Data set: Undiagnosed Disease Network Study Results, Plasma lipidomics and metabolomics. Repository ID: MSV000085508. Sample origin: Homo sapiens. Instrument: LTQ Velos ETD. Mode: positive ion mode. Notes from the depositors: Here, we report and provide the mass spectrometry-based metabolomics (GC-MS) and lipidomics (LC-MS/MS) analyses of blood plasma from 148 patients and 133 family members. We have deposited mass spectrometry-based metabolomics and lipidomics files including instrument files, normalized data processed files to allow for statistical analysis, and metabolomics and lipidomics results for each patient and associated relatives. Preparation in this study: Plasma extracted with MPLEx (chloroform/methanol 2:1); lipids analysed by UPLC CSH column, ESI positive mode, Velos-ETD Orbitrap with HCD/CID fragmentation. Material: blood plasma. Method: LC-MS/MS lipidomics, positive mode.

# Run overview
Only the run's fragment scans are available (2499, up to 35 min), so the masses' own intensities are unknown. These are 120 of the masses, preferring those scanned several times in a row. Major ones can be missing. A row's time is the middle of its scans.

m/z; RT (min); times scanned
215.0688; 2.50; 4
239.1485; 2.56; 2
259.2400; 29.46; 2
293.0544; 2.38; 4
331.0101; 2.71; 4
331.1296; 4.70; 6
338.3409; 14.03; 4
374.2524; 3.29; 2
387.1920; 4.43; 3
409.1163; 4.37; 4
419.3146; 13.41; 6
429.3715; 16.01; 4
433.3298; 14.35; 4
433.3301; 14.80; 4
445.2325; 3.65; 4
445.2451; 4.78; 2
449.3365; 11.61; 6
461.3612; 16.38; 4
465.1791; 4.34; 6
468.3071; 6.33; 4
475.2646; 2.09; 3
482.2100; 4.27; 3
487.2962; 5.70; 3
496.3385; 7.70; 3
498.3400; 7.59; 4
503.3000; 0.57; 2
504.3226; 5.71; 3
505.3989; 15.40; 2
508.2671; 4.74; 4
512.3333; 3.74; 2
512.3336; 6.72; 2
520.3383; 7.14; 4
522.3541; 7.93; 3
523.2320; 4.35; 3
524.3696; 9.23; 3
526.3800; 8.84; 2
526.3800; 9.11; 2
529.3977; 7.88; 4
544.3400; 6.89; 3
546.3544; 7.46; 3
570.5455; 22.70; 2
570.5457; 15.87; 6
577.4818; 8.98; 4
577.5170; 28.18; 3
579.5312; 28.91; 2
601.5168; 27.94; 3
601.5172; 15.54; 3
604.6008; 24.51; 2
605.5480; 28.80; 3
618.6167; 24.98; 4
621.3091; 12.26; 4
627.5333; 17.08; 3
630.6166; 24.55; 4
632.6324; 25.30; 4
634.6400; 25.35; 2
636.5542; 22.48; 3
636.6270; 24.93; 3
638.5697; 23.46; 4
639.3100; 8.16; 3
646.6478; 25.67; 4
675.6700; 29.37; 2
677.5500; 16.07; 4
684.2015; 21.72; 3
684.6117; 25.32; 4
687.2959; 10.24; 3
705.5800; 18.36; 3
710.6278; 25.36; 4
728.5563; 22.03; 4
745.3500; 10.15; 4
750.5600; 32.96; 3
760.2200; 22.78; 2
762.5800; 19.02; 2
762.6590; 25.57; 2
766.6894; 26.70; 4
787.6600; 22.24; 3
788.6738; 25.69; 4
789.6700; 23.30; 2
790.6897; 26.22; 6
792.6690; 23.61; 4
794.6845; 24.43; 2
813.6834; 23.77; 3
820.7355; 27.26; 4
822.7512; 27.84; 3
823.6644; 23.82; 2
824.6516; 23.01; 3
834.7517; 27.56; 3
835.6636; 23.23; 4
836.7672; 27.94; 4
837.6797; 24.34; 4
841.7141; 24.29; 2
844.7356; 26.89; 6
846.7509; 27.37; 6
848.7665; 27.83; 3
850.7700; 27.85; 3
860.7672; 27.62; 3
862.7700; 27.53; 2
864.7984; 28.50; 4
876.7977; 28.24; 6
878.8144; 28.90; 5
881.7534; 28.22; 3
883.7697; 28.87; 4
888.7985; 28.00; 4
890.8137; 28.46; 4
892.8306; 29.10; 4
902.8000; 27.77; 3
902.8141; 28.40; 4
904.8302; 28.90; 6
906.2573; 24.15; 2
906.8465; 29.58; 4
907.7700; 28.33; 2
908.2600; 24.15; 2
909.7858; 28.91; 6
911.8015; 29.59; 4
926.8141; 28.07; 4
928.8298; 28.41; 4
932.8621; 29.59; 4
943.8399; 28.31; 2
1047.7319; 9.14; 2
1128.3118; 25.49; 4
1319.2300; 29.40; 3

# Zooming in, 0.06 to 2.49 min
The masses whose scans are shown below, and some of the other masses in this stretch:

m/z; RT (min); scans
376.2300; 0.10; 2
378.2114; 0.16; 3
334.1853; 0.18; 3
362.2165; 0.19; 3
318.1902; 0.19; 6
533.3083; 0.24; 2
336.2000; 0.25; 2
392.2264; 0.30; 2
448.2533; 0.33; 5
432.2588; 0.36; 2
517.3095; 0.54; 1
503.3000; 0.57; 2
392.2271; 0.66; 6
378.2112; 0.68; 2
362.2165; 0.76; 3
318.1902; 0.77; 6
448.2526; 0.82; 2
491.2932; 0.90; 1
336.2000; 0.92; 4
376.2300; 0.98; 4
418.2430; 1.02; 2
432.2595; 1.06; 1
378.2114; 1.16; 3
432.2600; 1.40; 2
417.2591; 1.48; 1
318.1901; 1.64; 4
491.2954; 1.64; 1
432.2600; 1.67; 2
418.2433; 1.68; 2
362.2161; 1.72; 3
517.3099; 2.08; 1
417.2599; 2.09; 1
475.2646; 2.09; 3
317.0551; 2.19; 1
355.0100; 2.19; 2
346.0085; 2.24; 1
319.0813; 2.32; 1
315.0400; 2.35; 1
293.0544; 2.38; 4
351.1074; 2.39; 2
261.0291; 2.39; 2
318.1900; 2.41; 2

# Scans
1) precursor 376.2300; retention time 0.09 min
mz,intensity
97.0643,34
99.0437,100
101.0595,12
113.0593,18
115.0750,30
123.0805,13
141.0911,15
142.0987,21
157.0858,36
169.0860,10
Candidate ion formulas, none certain: C16H35NNaO7+, score 0.69; C18H34NO7+, score 0.30. Top candidate: [M+Na]+ of C16H35NO7. If C16H35NNaO7+: peaks explained: 169.0860 C9H13O3+, 157.0858 C8H13O3+, 141.0911 C8H13O2+, 123.0805 C8H11O+, 115.0750 C6H11O2+, 113.0593 C6H9O2+, 101.0595 C5H9O2+, 99.0437 C5H7O2+, 97.0643 C6H9O+. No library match.

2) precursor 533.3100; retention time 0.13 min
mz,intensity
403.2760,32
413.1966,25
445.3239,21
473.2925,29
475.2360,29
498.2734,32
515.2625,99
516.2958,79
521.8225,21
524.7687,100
Tentative composition C30H45O8+. This scan alone may not settle the call. Some main peaks are unassigned, so the spectrum may be mixed.

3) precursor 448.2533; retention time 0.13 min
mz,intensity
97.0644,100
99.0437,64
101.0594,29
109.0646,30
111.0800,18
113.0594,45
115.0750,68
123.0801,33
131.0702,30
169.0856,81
Tentative composition C21H38NO9+. (p = 0.59).
Peaks:
169.0856 C9H13O3+
131.0702 C6H11O3+
123.0801 C8H11O+
115.0750 C6H11O2+
113.0594 C6H9O2+
111.0800 C7H11O+
109.0646 C7H9O+
101.0594 C5H9O2+
99.0437 C5H7O2+
97.0644 C6H9O+

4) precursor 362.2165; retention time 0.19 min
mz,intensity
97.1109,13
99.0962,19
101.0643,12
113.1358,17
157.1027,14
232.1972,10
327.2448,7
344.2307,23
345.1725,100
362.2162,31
The ion is C17H32NO7+. This scan alone may not settle the call. Some main peaks are unassigned, so the spectrum may be mixed.

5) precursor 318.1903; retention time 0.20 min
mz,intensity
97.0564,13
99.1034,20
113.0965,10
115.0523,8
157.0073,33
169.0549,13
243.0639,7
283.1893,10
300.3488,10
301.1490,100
The ion is C15H28NO6+. This scan alone may not settle the call.

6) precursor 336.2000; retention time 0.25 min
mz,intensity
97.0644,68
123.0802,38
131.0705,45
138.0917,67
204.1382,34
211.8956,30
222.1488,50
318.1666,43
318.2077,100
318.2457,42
Tentative composition C15H30NO7+. Another ion of the same compound would help confirm this. (p = 0.82).
Peaks:
222.1488 C13H20NO2+
204.1382 C13H18NO+
138.0917 C8H12NO+
131.0705 C6H11O3+
123.0802 C8H11O+
97.0644 C6H9O+

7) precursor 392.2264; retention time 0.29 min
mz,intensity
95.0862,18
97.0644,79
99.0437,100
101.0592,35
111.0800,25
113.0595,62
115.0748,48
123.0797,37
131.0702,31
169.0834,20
Tentative composition C18H34NO8+. (p = 0.64).
Peaks:
131.0702 C6H11O3+
123.0797 C8H11O+
115.0748 C6H11O2+
113.0595 C6H9O2+
111.0800 C7H11O+
101.0592 C5H9O2+
99.0437 C5H7O2+
97.0644 C6H9O+
95.0862 C7H11+

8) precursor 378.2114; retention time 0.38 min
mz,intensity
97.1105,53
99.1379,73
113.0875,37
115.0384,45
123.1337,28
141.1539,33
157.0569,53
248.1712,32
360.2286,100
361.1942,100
By mass alone: 115.0384 C5H7O3+. No formula scored well. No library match.

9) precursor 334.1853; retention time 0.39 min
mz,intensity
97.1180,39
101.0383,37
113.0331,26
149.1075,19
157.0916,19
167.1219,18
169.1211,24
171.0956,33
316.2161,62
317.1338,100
By mass alone: 149.1075 C9H13N2+, 101.0383 C8H5+. No formula scored well. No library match.

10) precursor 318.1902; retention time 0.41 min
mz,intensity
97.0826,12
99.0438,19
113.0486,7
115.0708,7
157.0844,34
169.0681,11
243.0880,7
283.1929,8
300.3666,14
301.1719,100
The ion is C15H28NO6+. This scan alone may not settle the call. Some main peaks are unassigned, so the spectrum may be mixed.

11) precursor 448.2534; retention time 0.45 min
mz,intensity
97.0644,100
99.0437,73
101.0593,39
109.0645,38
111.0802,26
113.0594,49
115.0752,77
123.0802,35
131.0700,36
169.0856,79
Tentative composition C21H38NO9+. (p = 0.59).
Peaks:
169.0856 C9H13O3+
131.0700 C6H11O3+
123.0802 C8H11O+
115.0752 C6H11O2+
113.0594 C6H9O2+
111.0802 C7H11O+
109.0645 C7H9O+
101.0593 C5H9O2+
99.0437 C5H7O2+
97.0644 C6H9O+

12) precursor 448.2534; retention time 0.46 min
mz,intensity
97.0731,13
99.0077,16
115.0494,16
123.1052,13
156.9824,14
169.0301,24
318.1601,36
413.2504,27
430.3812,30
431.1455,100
By mass alone: 115.0494 C4H7N2O2+, 99.0077 C4H3O3+. No formula scored well. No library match.

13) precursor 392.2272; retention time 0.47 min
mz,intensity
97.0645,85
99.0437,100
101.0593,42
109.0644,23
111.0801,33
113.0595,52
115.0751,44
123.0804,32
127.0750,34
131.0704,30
Tentative composition C18H34NO8+. (p = 0.64).
Peaks:
131.0704 C6H11O3+
127.0750 C7H11O2+
123.0804 C8H11O+
115.0751 C6H11O2+
113.0595 C6H9O2+
111.0801 C7H11O+
109.0644 C7H9O+
101.0593 C5H9O2+
99.0437 C5H7O2+
97.0645 C6H9O+

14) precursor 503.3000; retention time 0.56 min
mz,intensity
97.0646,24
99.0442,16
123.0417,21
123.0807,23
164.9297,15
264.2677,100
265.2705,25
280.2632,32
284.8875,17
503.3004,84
Tentative composition C29H43O7+. This scan alone may not settle the call.

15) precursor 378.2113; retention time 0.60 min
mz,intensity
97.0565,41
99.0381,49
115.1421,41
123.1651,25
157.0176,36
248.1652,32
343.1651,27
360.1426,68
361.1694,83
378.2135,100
Tentative composition C17H32NO8+. This scan alone may not settle the call. Some main peaks are unassigned, so the spectrum may be mixed.

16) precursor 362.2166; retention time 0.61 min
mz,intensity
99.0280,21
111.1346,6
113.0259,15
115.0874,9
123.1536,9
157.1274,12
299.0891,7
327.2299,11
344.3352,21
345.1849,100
The ion is C17H32NO7+. This scan alone may not settle the call.

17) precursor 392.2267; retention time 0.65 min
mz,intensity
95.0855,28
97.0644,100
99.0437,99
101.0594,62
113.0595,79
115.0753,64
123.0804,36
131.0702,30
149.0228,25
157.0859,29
Tentative composition C18H34NO8+. (p = 0.64).
Peaks:
157.0859 C8H13O3+
149.0228 C8H5O3+
131.0702 C6H11O3+
123.0804 C8H11O+
115.0753 C6H11O2+
113.0595 C6H9O2+
101.0594 C5H9O2+
99.0437 C5H7O2+
97.0644 C6H9O+
95.0855 C7H11+

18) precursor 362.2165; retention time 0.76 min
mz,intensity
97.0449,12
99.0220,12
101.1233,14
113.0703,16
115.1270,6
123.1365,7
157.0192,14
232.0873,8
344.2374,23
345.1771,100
The ion is C17H32NO7+. This scan alone may not settle the call.

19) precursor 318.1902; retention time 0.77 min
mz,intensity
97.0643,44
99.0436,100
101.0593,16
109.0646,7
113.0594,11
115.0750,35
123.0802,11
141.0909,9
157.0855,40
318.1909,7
C15H28NO6+; most likely C15H24O6 as [M+NH4]+. No structure assigned. (p = 0.88).
Chance of each structure for C15H24O6 [M+NH4]+:
CC=COC1C(C2COC(C)(C)O2)OC2OC(C)(C)OC21: 0.11
other: 0.89
Peaks:
318.1909 precursor
157.0855 C8H13O3+
141.0909 C8H13O2+
123.0802 C8H11O+
115.0750 C6H11O2+
113.0594 C6H9O2+
109.0646 C7H9O+
101.0593 C5H9O2+
99.0436 C5H7O2+
97.0643 C6H9O+

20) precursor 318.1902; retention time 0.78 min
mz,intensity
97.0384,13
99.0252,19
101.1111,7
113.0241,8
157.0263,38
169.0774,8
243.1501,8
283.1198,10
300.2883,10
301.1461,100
The ion is C15H28NO6+. This scan alone may not settle the call. Some main peaks are unassigned, so the spectrum may be mixed.

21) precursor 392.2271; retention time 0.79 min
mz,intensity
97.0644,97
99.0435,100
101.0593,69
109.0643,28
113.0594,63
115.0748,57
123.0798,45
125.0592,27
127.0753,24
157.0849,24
Tentative composition C18H34NO8+. (p = 0.64).
Peaks:
157.0849 C8H13O3+
127.0753 C7H11O2+
125.0592 C7H9O2+
123.0798 C8H11O+
115.0748 C6H11O2+
113.0594 C6H9O2+
109.0643 C7H9O+
101.0593 C5H9O2+
99.0435 C5H7O2+
97.0644 C6H9O+

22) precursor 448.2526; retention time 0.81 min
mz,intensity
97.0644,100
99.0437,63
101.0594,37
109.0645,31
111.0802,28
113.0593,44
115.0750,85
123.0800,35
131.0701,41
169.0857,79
Tentative composition C21H38NO9+. (p = 0.59).
Peaks:
169.0857 C9H13O3+
131.0701 C6H11O3+
123.0800 C8H11O+
115.0750 C6H11O2+
113.0593 C6H9O2+
111.0802 C7H11O+
109.0645 C7H9O+
101.0594 C5H9O2+
99.0437 C5H7O2+
97.0644 C6H9O+

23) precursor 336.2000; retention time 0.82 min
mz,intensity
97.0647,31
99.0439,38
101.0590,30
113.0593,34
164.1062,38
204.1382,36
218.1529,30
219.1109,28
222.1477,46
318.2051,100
Tentative composition C15H30NO7+. Another ion of the same compound would help confirm this.

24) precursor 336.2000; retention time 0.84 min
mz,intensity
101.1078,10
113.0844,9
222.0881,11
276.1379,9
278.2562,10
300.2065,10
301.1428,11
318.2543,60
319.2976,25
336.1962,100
By mass alone: 101.1078 C5H13N2+. No formula scored well. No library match.

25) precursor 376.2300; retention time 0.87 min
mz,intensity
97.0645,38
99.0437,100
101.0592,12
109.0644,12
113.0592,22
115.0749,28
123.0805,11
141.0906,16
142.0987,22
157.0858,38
Candidate ion formulas, none certain: C16H35NNaO7+, score 0.65; C18H34NO7+, score 0.35. Top candidate: [M+Na]+ of C16H35NO7. If C16H35NNaO7+: fragments: 157.0858 C8H13O3+, 141.0906 C8H13O2+, 123.0805 C8H11O+, 115.0749 C6H11O2+, 113.0592 C6H9O2+, 109.0644 C7H9O+, 101.0592 C5H9O2+, 99.0437 C5H7O2+, 97.0645 C6H9O+. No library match.

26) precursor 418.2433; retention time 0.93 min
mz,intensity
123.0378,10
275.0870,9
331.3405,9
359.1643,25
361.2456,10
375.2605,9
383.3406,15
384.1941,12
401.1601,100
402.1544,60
Tentative composition C20H36NO8+. This scan alone may not settle the call. Some main peaks are unassigned, so the spectrum may be mixed.

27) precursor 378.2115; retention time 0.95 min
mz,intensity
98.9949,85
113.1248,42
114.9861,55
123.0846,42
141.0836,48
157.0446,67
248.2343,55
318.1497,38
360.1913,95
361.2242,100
No formula scored well. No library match.

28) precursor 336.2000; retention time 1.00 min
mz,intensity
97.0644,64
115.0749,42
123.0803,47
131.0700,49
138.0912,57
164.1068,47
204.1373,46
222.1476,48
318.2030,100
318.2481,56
Tentative composition C15H30NO7+. Another ion of the same compound would help confirm this. (p = 0.85).
Peaks:
222.1476 C13H20NO2+
204.1373 C13H18NO+
164.1068 C10H14NO+
138.0912 C8H12NO+
131.0700 C6H11O3+
123.0803 C8H11O+
115.0749 C6H11O2+
97.0644 C6H9O+

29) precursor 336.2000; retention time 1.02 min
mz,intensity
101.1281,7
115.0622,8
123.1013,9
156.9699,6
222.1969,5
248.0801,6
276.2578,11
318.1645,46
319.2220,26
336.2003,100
Tentative composition C15H30NO7+. Another ion of the same compound would help confirm this.

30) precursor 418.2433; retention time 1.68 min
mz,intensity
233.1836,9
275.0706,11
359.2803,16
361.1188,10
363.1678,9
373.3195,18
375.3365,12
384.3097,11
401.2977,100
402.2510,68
Tentative composition C20H36NO8+. This scan alone may not settle the call. Some main peaks are unassigned, so the spectrum may be mixed.

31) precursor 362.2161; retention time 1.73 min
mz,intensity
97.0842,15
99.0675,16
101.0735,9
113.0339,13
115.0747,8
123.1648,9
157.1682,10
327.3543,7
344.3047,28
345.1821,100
The ion is C17H32NO7+. This scan alone may not settle the call. Some main peaks are unassigned, so the spectrum may be mixed.

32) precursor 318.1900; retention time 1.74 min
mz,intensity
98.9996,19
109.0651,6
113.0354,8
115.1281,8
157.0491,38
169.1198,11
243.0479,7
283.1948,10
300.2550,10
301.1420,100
The ion is C15H28NO6+. This scan alone may not settle the call. Some main peaks are unassigned, so the spectrum may be mixed.

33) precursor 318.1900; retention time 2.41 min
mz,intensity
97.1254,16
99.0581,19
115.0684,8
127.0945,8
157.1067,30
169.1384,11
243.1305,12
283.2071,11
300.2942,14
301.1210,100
The ion is C15H28NO6+. This scan alone may not settle the call. Some main peaks are unassigned, so the spectrum may be mixed.

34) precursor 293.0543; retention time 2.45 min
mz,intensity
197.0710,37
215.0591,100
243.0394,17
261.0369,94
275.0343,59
Likely inorganic or metal-containing ion. This scan alone may not settle the call. (p = 0.78)

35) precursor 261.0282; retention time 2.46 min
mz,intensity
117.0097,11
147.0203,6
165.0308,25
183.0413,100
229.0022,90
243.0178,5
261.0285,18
Likely metal adduct ion. (p = 0.72)

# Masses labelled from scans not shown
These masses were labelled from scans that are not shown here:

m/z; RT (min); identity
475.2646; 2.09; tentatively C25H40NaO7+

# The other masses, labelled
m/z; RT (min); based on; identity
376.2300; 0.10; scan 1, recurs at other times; unknown (perhaps background, or a peak's tail)
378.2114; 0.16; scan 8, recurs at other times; unknown (perhaps background, or a peak's tail)
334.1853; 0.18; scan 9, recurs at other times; unknown (perhaps background, or a peak's tail)
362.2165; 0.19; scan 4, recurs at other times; probably C17H32NO7+ (the spectrum may be mixed) (perhaps background, or a peak's tail)
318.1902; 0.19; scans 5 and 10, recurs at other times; probably C15H28NO6+ (perhaps background, or a peak's tail)
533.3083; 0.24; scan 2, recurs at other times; tentatively C30H45O8+ (the spectrum may be mixed) (perhaps background, or a peak's tail)
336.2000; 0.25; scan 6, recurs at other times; tentatively C15H30NO7+ (perhaps background, or a peak's tail)
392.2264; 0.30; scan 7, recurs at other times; tentatively C18H34NO8+ (perhaps background, or a peak's tail)
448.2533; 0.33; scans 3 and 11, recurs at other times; tentatively C21H38NO9+ (perhaps background, or a peak's tail)
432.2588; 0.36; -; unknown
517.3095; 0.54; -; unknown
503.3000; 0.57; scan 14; tentatively C29H43O7+
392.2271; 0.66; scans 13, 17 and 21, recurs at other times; tentatively C18H34NO8+ (perhaps background, or a peak's tail)
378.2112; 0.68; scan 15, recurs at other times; tentatively C17H32NO8+ (the spectrum may be mixed) (perhaps background, or a peak's tail)
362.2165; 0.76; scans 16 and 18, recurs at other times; probably C17H32NO7+ (perhaps background, or a peak's tail)
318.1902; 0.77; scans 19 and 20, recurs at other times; probably C15H24O6 [M+NH4]+ (perhaps background, or a peak's tail)
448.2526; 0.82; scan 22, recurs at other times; tentatively C21H38NO9+ (perhaps background, or a peak's tail)
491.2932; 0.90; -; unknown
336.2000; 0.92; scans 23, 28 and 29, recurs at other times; tentatively C15H30NO7+ (perhaps background, or a peak's tail)
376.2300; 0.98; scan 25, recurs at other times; unknown (perhaps background, or a peak's tail)
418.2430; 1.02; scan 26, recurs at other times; tentatively C20H36NO8+ (the spectrum may be mixed) (perhaps background, or a peak's tail)
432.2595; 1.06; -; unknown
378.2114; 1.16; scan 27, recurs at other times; unknown (perhaps background, or a peak's tail)
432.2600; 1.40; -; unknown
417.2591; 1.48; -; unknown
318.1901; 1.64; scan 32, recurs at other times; probably C15H28NO6+ (the spectrum may be mixed) (perhaps background, or a peak's tail)
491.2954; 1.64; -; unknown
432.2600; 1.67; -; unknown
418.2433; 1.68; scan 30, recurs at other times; tentatively C20H36NO8+ (the spectrum may be mixed) (perhaps background, or a peak's tail)
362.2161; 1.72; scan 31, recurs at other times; probably C17H32NO7+ (the spectrum may be mixed) (perhaps background, or a peak's tail)
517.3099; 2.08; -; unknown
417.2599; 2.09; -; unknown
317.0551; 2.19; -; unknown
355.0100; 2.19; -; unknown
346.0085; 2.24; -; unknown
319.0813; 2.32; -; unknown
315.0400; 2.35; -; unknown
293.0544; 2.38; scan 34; probably an inorganic or metal-containing ion
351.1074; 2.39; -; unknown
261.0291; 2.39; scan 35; probably a metal adduct ion
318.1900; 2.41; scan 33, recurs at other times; probably C15H28NO6+ (the spectrum may be mixed) (perhaps background, or a peak's tail)